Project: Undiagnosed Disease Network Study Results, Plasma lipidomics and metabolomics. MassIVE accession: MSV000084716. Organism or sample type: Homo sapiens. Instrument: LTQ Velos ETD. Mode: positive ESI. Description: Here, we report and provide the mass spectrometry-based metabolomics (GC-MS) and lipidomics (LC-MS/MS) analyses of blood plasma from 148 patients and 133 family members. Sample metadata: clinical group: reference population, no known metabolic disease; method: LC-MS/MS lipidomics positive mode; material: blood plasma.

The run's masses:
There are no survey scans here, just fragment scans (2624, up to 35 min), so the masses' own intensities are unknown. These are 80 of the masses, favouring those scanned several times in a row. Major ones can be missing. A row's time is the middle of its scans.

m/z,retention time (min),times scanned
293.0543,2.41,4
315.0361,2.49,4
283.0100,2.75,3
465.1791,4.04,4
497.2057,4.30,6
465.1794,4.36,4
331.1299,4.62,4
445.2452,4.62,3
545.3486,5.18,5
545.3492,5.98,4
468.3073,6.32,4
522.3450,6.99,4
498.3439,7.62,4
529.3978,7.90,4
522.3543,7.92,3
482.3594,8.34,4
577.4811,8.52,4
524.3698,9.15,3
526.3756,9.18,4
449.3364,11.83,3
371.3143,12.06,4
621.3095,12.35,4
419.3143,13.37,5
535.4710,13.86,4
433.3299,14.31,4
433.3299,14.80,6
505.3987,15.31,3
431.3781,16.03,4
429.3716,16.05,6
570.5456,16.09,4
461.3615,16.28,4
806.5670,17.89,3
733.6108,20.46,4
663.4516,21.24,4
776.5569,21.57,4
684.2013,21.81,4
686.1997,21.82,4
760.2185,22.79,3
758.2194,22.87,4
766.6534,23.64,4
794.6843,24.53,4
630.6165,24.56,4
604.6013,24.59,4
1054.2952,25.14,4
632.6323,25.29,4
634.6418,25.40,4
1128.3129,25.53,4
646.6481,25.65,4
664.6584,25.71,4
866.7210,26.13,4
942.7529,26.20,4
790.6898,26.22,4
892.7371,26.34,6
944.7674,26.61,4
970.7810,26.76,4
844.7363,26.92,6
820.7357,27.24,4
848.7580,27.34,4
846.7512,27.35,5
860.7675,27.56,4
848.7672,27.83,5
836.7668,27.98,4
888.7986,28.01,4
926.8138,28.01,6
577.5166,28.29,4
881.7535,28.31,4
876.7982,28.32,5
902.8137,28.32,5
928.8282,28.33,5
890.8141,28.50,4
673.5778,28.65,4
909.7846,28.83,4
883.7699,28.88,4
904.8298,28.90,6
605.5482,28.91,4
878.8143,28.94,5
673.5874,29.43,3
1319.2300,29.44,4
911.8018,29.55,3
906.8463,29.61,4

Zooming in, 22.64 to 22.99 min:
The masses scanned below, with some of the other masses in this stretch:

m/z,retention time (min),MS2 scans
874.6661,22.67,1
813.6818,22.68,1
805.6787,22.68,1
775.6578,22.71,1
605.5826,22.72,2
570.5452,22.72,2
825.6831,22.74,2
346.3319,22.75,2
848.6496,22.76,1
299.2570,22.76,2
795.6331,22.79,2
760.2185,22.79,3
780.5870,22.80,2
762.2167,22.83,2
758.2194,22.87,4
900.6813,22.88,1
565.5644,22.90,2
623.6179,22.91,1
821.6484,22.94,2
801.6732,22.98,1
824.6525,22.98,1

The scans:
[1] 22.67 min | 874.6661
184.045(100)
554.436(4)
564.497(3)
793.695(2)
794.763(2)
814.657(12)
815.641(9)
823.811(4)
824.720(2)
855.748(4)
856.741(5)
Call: Ion formula probably C52H93NO7P+. This scan alone may not settle the call.

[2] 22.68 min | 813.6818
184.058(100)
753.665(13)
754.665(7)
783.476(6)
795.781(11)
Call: Ion formula probably C47H94N2O6P+. This scan alone may not settle the call. Some main peaks are unassigned, so the spectrum may be mixed.

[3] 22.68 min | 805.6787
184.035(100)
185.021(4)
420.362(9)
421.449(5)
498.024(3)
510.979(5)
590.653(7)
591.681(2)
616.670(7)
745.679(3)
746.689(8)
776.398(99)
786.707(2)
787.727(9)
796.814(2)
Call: Ion formula probably C45H94N2O7P+. This scan alone may not settle the call. Some main peaks are unassigned, so the spectrum may be mixed.

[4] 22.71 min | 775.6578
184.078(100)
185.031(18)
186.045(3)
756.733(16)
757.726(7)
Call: Ion formula probably C44H90N2O6P+. What was isolated is the M+2 isotope of that ion.

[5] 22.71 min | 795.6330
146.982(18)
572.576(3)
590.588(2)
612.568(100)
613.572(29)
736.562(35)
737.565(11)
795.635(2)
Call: Ion C44H89N2NaO6P+, likely [M+Na]+ of C44H89N2O6P; structure open. Confidence 0.78. Likely class: Sphingolipids.
Annotated peaks: 146.982 = C2H5NaO4P+; 736.562 = C41H80NNaO6P+; 795.635 = C44H89N2NaO6P+ precursor

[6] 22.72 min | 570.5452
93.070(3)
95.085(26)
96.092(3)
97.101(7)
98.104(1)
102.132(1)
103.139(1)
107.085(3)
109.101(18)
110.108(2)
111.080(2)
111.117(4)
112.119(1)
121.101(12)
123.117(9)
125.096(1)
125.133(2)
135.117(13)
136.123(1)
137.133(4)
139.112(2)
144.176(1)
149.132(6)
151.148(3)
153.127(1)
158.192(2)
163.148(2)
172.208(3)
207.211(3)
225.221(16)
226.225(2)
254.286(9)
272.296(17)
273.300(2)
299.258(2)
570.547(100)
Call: Ion formula probably C35H72NO4+. This scan alone may not settle the call. Confidence 0.77.
Annotated peaks: 93.070 = C7H9+; 95.085 = C7H11+; 97.101 = C7H13+; 107.085 = C8H11+; 109.101 = C8H13+; 111.080 = C7H11O+; 111.117 = C8H15+; 121.101 = C9H13+; 123.117 = C9H15+; 125.133 = C9H17+; 135.117 = C10H15+; 137.133 = C10H17+; 139.112 = C9H15O+; 149.132 = C11H17+; 151.148 = C11H19+; 153.127 = C10H17O+; 163.148 = C12H19+; 207.211 = C15H27+; 225.221 = C15H29O+; 299.258 = C18H35O3+; 570.547 = C35H72NO4+ precursor

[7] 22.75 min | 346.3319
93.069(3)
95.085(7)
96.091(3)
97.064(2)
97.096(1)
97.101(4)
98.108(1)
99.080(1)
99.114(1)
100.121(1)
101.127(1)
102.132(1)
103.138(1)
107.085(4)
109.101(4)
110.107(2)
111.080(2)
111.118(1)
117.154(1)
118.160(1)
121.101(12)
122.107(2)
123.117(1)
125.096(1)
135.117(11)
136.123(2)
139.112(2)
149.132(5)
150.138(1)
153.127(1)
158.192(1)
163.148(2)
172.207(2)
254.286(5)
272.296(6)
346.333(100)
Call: Candidate ion formulas, none certain: C20H44NO3+ 0.17. Fragments with one fitting formula: 139.112 C9H15O+, 135.117 C10H15+, 125.096 C8H13O+, 123.117 C9H15+, 121.101 C9H13+, 109.101 C8H13+, 107.085 C8H11+, 97.101 C7H13+, 95.085 C7H11+, 93.069 C7H9+.

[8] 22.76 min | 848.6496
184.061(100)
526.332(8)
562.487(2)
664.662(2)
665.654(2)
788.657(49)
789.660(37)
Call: Ion C50H91NO7P+, likely [M+H]+ of C50H90NO7P; structure open. This scan alone may not settle the call. Confidence 0.75.
Annotated peaks: 184.061 = C8H10NO4+

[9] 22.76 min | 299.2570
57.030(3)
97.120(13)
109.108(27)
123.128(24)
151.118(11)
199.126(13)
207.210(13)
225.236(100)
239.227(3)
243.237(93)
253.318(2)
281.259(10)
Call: Ion formula probably C18H35O3+. This scan alone may not settle the call. Some main peaks are unassigned, so the spectrum may be mixed.

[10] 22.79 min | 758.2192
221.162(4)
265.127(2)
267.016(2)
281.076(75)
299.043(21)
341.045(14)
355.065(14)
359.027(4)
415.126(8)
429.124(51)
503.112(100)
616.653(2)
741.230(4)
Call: Reads as siloxane background ion. This scan alone may not settle the call. Confidence 0.93.

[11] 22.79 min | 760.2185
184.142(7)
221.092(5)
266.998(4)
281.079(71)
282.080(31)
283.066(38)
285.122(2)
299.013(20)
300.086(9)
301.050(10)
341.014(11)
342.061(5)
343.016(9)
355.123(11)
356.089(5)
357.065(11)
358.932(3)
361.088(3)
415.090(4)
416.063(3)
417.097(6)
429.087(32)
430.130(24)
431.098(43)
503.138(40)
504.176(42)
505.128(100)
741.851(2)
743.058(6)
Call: Reads as siloxane background ion. This scan alone may not settle the call. Confidence 0.93.

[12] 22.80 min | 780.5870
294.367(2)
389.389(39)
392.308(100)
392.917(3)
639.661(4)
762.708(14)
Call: Ion formula probably C45H83NO7P+.

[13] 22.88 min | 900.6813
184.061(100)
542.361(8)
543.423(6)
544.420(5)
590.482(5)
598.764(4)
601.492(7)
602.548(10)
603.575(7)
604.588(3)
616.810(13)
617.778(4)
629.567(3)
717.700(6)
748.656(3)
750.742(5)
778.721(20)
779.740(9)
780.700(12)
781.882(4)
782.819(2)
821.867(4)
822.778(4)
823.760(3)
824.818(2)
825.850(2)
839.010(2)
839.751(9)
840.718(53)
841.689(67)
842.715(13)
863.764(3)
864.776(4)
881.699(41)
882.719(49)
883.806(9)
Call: Ion formula probably C54H95NO7P+. This scan alone may not settle the call.

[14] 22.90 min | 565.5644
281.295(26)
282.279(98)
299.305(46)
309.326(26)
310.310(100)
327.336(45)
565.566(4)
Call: [M+H]+ of C36H72N2O2; probably N-[2-(hexadecanoylamino)ethyl]octadecanamide, CCCCCCCCCCCCCCCCCC(=O)NCCNC(=O)CCCCCCCCCCCCCCC or a near isomer. Confidence 0.73. Likely class: Fatty Acyls.
Annotated peaks: 281.295 = C18H37N2+; 282.279 = C18H36NO+; 299.305 = C18H39N2O+; 309.326 = C20H41N2+; 310.310 = C20H40NO+; 327.336 = C20H43N2O+; 565.566 = C36H73N2O2+ precursor

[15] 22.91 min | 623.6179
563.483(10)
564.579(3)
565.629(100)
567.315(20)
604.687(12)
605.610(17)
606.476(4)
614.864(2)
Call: Reads as inorganic or metal-containing ion. This scan alone may not settle the call. Confidence 0.78.

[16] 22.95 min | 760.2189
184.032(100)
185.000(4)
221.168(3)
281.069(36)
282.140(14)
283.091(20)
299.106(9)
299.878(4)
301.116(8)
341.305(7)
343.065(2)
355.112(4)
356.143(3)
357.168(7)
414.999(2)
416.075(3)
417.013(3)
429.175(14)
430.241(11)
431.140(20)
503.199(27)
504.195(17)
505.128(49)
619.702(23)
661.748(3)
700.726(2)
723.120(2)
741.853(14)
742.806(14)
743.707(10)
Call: Reads as siloxane background ion. This scan alone may not settle the call. Confidence 0.93.

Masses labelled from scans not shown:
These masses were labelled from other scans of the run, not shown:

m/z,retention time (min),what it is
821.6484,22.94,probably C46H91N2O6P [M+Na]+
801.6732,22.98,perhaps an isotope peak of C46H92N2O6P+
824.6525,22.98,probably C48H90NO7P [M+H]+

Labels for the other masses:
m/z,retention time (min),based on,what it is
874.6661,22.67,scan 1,tentatively C52H93NO7P+
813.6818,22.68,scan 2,tentatively C47H94N2O6P+ (the spectrum may be mixed)
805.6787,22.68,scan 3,tentatively C45H94N2O7P+ (the spectrum may be mixed)
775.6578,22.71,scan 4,perhaps an isotope peak of C44H90N2O6P+
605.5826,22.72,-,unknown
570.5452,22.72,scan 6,tentatively C35H72NO4+
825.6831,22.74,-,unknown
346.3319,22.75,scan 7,unknown
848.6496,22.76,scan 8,probably C50H90NO7P [M+H]+
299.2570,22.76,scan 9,tentatively C18H35O3+ (the spectrum may be mixed)
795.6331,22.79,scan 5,probably C44H89N2O6P [M+Na]+
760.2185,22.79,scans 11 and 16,probably a siloxane background ion
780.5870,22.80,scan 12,tentatively C45H83NO7P+
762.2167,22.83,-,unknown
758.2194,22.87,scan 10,probably a siloxane background ion
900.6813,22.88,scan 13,tentatively C54H95NO7P+
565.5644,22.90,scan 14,"likely N-[2-(hexadecanoylamino)ethyl]octadecanamide or an isomer, C36H72N2O2 [M+H]+, usually a lab contaminant"
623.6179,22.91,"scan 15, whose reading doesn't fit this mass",unknown